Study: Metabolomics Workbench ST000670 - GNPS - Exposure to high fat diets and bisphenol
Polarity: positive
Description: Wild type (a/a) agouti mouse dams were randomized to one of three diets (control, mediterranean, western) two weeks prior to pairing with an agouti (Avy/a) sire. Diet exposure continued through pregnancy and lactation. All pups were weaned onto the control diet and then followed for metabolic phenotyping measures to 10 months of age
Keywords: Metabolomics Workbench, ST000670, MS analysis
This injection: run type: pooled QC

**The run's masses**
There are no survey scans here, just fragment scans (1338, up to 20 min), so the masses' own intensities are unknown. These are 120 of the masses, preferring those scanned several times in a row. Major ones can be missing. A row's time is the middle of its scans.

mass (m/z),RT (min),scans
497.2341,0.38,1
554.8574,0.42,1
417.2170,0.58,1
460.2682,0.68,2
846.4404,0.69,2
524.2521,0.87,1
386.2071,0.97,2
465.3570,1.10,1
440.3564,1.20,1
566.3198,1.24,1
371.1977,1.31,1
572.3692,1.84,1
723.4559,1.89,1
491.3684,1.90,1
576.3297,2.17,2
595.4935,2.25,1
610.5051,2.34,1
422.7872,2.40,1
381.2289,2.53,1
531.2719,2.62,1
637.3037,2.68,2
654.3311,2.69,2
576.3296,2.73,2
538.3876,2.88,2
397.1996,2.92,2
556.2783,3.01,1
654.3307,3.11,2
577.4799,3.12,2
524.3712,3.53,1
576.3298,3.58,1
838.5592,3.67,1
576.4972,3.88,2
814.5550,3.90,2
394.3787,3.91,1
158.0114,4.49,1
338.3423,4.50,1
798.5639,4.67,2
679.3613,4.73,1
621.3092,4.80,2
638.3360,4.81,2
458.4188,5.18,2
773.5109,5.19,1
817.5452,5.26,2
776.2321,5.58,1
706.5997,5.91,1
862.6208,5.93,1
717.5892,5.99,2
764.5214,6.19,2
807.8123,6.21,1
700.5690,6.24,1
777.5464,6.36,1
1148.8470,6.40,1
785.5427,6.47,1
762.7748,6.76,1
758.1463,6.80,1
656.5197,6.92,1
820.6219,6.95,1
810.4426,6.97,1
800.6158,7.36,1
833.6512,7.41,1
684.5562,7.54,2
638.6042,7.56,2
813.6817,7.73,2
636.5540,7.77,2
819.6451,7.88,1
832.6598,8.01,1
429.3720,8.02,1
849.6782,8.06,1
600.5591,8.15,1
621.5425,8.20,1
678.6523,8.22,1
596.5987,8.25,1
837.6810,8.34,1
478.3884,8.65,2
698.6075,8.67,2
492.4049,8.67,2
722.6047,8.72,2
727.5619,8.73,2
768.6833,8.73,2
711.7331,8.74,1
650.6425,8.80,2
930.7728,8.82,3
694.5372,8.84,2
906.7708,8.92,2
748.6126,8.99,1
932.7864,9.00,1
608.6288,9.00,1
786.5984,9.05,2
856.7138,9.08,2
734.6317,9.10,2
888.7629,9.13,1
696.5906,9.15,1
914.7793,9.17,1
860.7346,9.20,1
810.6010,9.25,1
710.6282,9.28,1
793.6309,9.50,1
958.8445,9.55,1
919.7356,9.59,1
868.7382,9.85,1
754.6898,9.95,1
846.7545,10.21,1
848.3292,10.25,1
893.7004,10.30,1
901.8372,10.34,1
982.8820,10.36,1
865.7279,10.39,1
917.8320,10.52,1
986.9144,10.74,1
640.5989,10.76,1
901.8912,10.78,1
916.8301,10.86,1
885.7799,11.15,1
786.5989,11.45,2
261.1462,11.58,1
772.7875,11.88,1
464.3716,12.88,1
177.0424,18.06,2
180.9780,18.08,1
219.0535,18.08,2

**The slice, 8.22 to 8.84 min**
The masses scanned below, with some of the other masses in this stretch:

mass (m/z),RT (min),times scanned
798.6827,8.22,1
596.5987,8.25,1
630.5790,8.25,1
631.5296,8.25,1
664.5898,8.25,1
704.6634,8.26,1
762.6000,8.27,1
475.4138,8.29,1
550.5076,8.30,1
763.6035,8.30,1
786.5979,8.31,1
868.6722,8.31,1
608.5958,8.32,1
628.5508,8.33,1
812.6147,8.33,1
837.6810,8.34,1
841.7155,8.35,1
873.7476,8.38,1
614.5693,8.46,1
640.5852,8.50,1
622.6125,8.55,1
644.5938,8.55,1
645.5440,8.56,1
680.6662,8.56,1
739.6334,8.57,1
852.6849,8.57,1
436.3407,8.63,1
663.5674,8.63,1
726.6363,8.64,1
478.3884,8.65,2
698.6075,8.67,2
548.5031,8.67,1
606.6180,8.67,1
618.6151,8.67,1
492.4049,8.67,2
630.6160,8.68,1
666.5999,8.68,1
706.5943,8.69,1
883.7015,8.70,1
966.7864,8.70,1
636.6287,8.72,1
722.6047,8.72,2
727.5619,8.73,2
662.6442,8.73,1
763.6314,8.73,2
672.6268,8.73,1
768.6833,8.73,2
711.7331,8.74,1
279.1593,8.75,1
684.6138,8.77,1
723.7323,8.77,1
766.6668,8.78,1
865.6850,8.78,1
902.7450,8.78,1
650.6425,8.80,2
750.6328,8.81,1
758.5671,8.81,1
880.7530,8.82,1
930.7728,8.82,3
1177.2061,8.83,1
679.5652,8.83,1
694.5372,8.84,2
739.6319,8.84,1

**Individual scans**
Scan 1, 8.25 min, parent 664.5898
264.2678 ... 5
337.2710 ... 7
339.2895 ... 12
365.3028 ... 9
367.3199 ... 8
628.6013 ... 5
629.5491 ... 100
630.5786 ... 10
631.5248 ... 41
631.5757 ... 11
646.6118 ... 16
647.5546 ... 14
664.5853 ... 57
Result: Ion formula probably C41H78NO5+.
Assigned peaks:
264.2678 = C18H34N+
339.2895 = C21H39O3+
367.3199 = C23H43O3+
629.5491 = C41H73O4+ (H2O + NH3 lost)
664.5853 = C41H78NO5+ (precursor)

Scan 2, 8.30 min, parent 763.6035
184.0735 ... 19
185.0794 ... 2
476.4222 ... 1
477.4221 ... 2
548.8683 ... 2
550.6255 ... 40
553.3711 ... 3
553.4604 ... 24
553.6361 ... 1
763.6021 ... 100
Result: Probably PC 34:0, C42H84NO8P, as [M+H]+. What was isolated is the M+1 isotope of that ion.

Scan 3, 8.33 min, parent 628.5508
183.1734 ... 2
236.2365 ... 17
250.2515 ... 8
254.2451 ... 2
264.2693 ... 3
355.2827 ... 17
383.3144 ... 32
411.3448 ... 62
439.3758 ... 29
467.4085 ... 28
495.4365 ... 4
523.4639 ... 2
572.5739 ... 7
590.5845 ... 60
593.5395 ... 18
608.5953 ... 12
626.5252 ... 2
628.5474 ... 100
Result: The ion is C37H74NO6+.
Assigned peaks:
236.2365 = C16H30N+
264.2693 = C18H34N+
355.2827 = C21H39O4+
383.3144 = C23H43O4+
411.3448 = C25H47O4+
439.3758 = C27H51O4+
467.4085 = C29H55O4+
628.5474 = C37H74NO6+ (precursor)

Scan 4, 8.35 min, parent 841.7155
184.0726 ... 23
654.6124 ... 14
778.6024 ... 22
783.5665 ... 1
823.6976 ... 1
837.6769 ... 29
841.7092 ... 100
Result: [M+H]+ of SM 44:2;O2, C49H97N2O6P (rule-based lipid annotation). Sum composition; the individual chains are not resolved.
Assigned peaks:
184.0726 = C5H15NO4P+
841.7092 = C49H98N2O6P+ (precursor)

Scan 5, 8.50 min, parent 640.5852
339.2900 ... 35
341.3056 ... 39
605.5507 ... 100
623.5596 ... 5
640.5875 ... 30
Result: Fragments are those of a diacylglycerol. Mass fits DG 18:0_18:1, C39H74O5, as [M+NH4]+. Chain lengths come from the fragments; sn-positions and double-bond positions are open.
Assigned peaks:
339.2900 = C21H39O3+
341.3056 = C21H41O3+
605.5507 = C39H73O4+ (H2O + NH3 lost)
623.5596 = C39H75O5+ (NH3 lost)
640.5875 = C39H78NO5+ (precursor)

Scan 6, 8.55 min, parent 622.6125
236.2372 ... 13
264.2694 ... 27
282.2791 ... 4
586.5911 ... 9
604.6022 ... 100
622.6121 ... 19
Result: C40H80NO3+; most likely C40H79NO3 as [M+H]+. No structure assigned.
Assigned peaks:
236.2372 = C16H30N+
264.2694 = C18H34N+
586.5911 = C40H76NO+ (2 H2O lost)
604.6022 = C40H78NO2+ (H2O lost)
622.6121 = C40H80NO3+ (precursor)

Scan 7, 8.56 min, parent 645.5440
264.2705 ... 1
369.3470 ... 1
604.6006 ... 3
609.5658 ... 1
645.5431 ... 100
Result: Comes out with scan 5, and the two masses fit one molecule, C39H74O5, as [M+NH4]+ there and [M+Na]+ here. So this ion is probably C39H74NaO5+.

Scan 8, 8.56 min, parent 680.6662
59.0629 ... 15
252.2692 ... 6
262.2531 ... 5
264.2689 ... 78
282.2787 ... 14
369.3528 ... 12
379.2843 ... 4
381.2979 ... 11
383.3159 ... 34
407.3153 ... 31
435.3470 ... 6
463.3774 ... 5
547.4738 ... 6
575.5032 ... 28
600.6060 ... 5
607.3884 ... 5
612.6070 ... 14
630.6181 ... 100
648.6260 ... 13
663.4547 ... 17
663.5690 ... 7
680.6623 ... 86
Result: Likely inorganic or metal-containing ion. This scan alone may not settle the call.

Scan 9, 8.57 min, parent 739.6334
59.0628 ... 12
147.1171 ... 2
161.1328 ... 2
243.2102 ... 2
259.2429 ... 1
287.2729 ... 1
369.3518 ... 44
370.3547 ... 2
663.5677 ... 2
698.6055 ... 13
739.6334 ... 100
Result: Ion formula probably C47H83N2O4+. This ion alone may not settle the call.
Assigned peaks:
147.1171 = C11H15+
161.1328 = C12H17+
243.2102 = C18H27+
369.3518 = C27H45+
663.5677 = C45H75O3+ (C2H8N2O lost)
698.6055 = C45H80NO4+ (C2H3N lost)
739.6334 = C47H83N2O4+ (precursor)

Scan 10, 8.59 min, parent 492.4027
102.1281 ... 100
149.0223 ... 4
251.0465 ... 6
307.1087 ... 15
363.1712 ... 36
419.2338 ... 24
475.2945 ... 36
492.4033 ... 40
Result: The ion is C30H54NO4+. This scan alone may not settle the call.

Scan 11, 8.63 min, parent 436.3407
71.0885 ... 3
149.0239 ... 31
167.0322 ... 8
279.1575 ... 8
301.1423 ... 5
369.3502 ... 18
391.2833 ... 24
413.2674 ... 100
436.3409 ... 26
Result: The ion is C26H46NO4+. This scan alone may not settle the call. Some main peaks are unassigned, so the spectrum may be mixed.

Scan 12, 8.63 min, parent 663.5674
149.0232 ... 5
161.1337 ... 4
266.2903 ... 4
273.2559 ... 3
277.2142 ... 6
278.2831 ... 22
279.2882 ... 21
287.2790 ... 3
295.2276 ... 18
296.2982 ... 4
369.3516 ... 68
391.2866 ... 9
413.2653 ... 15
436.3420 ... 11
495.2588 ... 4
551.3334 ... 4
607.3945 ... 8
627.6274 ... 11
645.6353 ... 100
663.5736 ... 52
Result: The ion is C45H75O3+. This scan alone may not settle the call.

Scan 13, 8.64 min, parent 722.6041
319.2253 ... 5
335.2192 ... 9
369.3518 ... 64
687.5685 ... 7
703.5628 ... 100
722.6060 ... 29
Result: The ion is C47H80NO4+. Some main peaks are unassigned, so the spectrum may be mixed.

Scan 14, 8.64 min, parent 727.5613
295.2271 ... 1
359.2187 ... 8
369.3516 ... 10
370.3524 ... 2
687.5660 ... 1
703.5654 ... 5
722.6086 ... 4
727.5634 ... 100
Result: Probably CE 20:4;O2, C47H76O4, as [M+Na]+. This ion alone may not settle the call.
Assigned peaks:
295.2271 = C18H31O3+
359.2187 = C20H32NaO4+
727.5634 = C47H76NaO4+ (precursor)

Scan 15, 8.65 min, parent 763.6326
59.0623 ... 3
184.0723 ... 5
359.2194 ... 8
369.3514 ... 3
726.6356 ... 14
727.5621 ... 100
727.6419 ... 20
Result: Ion formula probably C49H83N2O4+. This ion alone may not settle the call. Some main peaks are unassigned, so the spectrum may be mixed.

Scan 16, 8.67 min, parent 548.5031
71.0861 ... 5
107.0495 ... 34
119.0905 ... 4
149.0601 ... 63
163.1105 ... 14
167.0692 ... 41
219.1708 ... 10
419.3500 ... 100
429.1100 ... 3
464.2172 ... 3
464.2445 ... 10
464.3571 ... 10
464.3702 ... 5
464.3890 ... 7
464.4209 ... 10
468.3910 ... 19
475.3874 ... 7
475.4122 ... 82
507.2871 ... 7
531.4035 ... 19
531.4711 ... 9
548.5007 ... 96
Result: Ion formula probably C35H66NO3+. This scan alone may not settle the call.
Assigned peaks:
71.0861 = C5H11+
107.0495 = C7H7O+
149.0601 = C9H9O2+
419.3500 = C27H47O3+
475.4122 = C31H55O3+ (C4H11N lost)
548.5007 = C35H66NO3+ (precursor)
Chance of each structure for C35H62O3 [M+NH4]+:
0.24 Irganox 1076, CCCCCCCCCCCCCCCCCCOC(=O)CCc1cc(C(C)(C)C)c(O)c(C(C)(C)C)c1
0.04 octadecyl 3-(2,6-ditert-butyl-4-hydroxyphenyl)propanoate, CCCCCCCCCCCCCCCCCCOC(=O)CCc1c(C(C)(C)C)cc(O)cc1C(C)(C)C
0.04 octadecyl 3-(2,3-ditert-butyl-4-hydroxyphenyl)propanoate, CCCCCCCCCCCCCCCCCCOC(=O)CCc1ccc(O)c(C(C)(C)C)c1C(C)(C)C
0.03 octadecyl 3-(2,5-ditert-butyl-4-hydroxyphenyl)propanoate, CCCCCCCCCCCCCCCCCCOC(=O)CCc1cc(C(C)(C)C)c(O)cc1C(C)(C)C
0.65 none of these

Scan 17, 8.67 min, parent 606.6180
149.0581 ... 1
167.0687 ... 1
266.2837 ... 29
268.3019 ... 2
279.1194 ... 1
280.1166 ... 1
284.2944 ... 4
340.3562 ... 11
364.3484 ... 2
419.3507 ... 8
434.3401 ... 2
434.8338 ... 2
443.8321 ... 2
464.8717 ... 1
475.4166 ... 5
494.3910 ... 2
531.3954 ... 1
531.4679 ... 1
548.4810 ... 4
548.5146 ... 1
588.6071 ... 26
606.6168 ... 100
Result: A weak lead: Cer 40:0;O2, C40H81NO3, [M+H-H2O]+. This ion alone may not settle the call.
Assigned peaks:
266.2837 = C18H36N+
284.2944 = C18H38NO+
340.3562 = C22H46NO+
588.6071 = C40H78NO+ (H2O lost)
606.6168 = C40H80NO2+ (precursor)

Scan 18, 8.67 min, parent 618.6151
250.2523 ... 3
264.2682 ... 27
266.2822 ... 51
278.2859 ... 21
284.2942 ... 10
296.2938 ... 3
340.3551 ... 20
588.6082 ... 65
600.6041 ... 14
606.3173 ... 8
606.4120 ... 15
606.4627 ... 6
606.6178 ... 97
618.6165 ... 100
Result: C41H80NO2+; most likely C41H81NO3 as [M+H-H2O]+. No structure assigned.
Assigned peaks:
264.2682 = C18H34N+
278.2859 = C19H36N+
284.2942 = C18H38NO+
588.6082 = C40H78NO+ (CH2O lost)
618.6165 = C41H80NO2+ (precursor)

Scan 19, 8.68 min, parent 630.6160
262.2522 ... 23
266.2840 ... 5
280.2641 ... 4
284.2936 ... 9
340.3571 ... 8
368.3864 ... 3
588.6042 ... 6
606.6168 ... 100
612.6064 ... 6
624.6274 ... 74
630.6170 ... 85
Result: Ion formula probably C42H80NO2+. This scan alone may not settle the call.

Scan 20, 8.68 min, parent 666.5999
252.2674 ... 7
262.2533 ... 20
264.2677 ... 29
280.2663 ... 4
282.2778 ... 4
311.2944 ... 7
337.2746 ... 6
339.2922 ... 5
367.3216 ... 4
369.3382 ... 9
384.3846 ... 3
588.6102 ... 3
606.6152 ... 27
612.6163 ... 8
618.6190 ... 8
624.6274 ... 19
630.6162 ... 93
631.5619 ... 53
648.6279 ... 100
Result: The ion is C41H80NO5+. Some main peaks are unassigned, so the spectrum may be mixed.

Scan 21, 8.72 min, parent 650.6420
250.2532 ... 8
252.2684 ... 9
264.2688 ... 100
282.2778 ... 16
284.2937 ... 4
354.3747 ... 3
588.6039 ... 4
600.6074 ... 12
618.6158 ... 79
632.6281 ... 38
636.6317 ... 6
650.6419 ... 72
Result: Level 3: Cer 18:1;O2/24:0 | C42H83NO3 | [M+H]+.
Assigned peaks:
250.2532 = C17H32N+
252.2684 = C17H34N+
264.2688 = C18H34N+
282.2778 = C18H36NO+
284.2937 = C18H38NO+
600.6074 = C41H78NO+
618.6158 = C41H80NO2+ (CH4O lost)
636.6317 = C41H82NO3+ (CH2 lost)
650.6419 = C42H84NO3+ (precursor)

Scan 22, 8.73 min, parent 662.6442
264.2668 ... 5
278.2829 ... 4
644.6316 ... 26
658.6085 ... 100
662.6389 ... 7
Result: Ion formula probably C43H84NO3+. This scan alone may not settle the call. Some main peaks are unassigned, so the spectrum may be mixed.

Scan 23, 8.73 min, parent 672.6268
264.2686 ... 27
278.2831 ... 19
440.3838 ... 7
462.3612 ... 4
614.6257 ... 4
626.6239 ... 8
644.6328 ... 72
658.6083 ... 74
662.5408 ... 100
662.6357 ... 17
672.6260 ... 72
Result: Elutes with scan 21, and together they fit one molecule, C42H83NO3, as [M+H]+ there and [M+Na]+ here. So this ion is probably C42H83NNaO3+.
Assigned peaks:
264.2686 = C18H34N+
614.6257 = C42H80NO+
626.6239 = C41H81NNaO+ (CH2O2 lost)
644.6328 = C41H83NNaO2+ (CO lost)
658.6083 = C41H81NNaO3+ (CH2 lost)
672.6260 = C42H83NNaO3+ (precursor)

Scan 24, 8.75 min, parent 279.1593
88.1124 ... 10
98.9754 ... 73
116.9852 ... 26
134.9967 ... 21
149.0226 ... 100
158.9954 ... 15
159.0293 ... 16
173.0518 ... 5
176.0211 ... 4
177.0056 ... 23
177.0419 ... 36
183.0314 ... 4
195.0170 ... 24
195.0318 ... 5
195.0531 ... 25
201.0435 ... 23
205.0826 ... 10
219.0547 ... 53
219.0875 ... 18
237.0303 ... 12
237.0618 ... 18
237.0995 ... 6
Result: C16H23O4+; most likely C16H22O4 as [M+H]+. No structure assigned. Some main peaks are unassigned, so the spectrum may be mixed.

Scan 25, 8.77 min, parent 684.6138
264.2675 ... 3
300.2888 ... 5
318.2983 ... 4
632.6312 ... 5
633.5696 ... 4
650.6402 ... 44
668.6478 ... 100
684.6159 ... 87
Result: Likely inorganic or metal-containing ion.

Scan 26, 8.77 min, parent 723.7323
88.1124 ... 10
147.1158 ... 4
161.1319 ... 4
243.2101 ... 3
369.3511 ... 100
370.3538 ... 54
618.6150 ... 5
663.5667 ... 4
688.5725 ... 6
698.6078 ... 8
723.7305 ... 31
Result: Tentative formulas, best first: C46H95N2O3+ 0.72. If right, neutral C46H94N2O3, [M+H]+. If C46H95N2O3+: assigned ions: 369.3511 C27H45+, 88.1124 C5H14N+.

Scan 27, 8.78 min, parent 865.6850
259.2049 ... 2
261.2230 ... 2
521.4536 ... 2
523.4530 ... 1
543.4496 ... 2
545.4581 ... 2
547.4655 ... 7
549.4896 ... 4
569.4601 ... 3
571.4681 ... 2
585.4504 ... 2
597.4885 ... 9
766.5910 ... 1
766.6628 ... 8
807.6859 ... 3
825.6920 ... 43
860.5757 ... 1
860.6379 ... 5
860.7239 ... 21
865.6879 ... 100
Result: Ion formula probably C53H94NaO7+.
Assigned peaks:
545.4581 = C35H61O4+
549.4896 = C35H65O4+
569.4601 = C37H61O4+
571.4681 = C35H64NaO4+
865.6879 = C53H94NaO7+ (precursor)

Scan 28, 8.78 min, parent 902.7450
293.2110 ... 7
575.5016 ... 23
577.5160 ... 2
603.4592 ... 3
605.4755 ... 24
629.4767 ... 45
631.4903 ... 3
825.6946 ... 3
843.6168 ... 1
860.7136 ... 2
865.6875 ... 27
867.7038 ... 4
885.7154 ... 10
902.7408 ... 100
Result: Ion formula probably C55H100NO8+.
Assigned peaks:
293.2110 = C18H29O3+
575.5016 = C37H67O4+
577.5160 = C37H69O4+
603.4592 = C37H63O6+
605.4755 = C37H65O6+
629.4767 = C39H65O6+
631.4903 = C39H67O6+
825.6946 = C53H93O6+ (C2H7NO2 lost)
867.7038 = C55H95O7+ (H2O + NH3 lost)
885.7154 = C55H97O8+ (NH3 lost)
902.7408 = C55H100NO8+ (precursor)

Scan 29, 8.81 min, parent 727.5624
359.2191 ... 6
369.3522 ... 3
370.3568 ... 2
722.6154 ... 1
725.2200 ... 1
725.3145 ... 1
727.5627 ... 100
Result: Ion formula probably C47H76NaO4+.
Assigned peaks:
359.2191 = C20H32NaO4+
369.3522 = C27H45+
727.5627 = C47H76NaO4+ (precursor)

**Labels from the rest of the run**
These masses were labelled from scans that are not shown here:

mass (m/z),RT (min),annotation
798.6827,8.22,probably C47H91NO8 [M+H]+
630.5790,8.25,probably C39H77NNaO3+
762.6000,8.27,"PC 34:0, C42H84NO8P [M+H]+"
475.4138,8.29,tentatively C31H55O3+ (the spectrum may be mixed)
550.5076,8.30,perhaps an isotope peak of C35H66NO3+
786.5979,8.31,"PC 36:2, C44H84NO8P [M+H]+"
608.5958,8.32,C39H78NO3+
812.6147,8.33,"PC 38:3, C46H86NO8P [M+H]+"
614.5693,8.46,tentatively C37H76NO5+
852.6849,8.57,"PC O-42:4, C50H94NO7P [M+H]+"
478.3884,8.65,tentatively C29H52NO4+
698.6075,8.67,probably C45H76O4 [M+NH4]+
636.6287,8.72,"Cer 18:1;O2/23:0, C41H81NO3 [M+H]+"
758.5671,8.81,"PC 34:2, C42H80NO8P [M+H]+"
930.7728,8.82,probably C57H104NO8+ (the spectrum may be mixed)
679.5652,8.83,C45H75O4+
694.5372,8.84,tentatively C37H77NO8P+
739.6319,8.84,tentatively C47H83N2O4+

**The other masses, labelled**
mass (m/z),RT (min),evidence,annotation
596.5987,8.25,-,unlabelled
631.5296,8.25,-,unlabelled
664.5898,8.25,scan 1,tentatively C41H78NO5+
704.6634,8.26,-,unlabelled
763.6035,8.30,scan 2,perhaps an isotope peak of C42H85NO8P+
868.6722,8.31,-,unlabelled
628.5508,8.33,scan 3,C37H74NO6+
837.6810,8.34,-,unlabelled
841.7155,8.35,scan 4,"SM 44:2;O2, C49H97N2O6P [M+H]+"
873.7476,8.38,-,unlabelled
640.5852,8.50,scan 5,"DG 18:0_18:1, C39H74O5 [M+NH4]+"
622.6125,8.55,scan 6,probably C40H79NO3 [M+H]+
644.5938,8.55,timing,probably [M+Na]+ of the molecule that gives 622.6125 (C40H79NO3)
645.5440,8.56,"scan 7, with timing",probably [M+Na]+ of the molecule that gives 640.5852 (DG 18:0_18:1)
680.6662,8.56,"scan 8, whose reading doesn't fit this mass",unlabelled
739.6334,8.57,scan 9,tentatively C47H83N2O4+
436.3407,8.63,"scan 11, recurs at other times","probably C26H46NO4+ (the spectrum may be mixed) (perhaps background, or a peak's tail)"
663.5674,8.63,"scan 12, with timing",probably [M+H-H2O]+ of the molecule that gives 698.6075 (C45H76O4)
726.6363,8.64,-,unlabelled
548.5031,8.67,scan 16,tentatively C35H66NO3+
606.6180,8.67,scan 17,"tentatively Cer 40:0;O2, C40H81NO3 [M+H-H2O]+"
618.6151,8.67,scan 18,probably C41H81NO3 [M+H-H2O]+
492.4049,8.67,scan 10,probably C30H54NO4+
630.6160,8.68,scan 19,tentatively C42H80NO2+
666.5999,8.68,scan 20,probably C41H80NO5+ (the spectrum may be mixed)
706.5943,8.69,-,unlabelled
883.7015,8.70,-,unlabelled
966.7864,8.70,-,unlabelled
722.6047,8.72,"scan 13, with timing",probably [M+NH4]+ of the molecule that gives 727.5619 (likely CE 20:4;O2)
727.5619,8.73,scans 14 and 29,"likely CE 20:4;O2, C47H76O4 [M+Na]+"
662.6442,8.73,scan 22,tentatively C43H84NO3+ (the spectrum may be mixed)
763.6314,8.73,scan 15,tentatively C49H83N2O4+ (the spectrum may be mixed)
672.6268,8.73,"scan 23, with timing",probably [M+Na]+ of the molecule that gives 650.6425 (Cer 18:1;O2/24:0)
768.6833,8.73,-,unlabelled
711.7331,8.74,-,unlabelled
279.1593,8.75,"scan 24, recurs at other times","probably C16H22O4 [M+H]+ (the spectrum may be mixed) (perhaps background, or a peak's tail)"
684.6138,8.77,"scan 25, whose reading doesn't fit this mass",unlabelled
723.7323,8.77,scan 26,unlabelled
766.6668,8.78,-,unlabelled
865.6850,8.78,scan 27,tentatively C53H94NaO7+
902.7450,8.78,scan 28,tentatively C55H100NO8+
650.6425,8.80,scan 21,"Cer 18:1;O2/24:0, C42H83NO3 [M+H]+"
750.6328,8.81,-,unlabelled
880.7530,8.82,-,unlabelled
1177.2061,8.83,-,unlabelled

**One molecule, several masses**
- At 8.50 min, 2 masses probably come from one molecule, DG 18:0_18:1 (C39H74O5): 640.5852 [M+NH4]+ and 645.5440 [M+Na]+.
- At 8.55 min, 2 masses probably come from one molecule, C40H79NO3: 622.6125 [M+H]+ and 644.5938 [M+Na]+.
- At 8.67 min, 2 masses probably come from one molecule, C45H76O4: 698.6075 [M+NH4]+ and 663.5674 [M+H-H2O]+.
- At 8.73 min, 2 masses probably come from one molecule, likely CE 20:4;O2 (C47H76O4): 727.5619 [M+Na]+ and 722.6047 [M+NH4]+.
- At 8.80 min, 2 masses probably come from one molecule, Cer 18:1;O2/24:0 (C42H83NO3): 650.6425 [M+H]+ and 672.6268 [M+Na]+.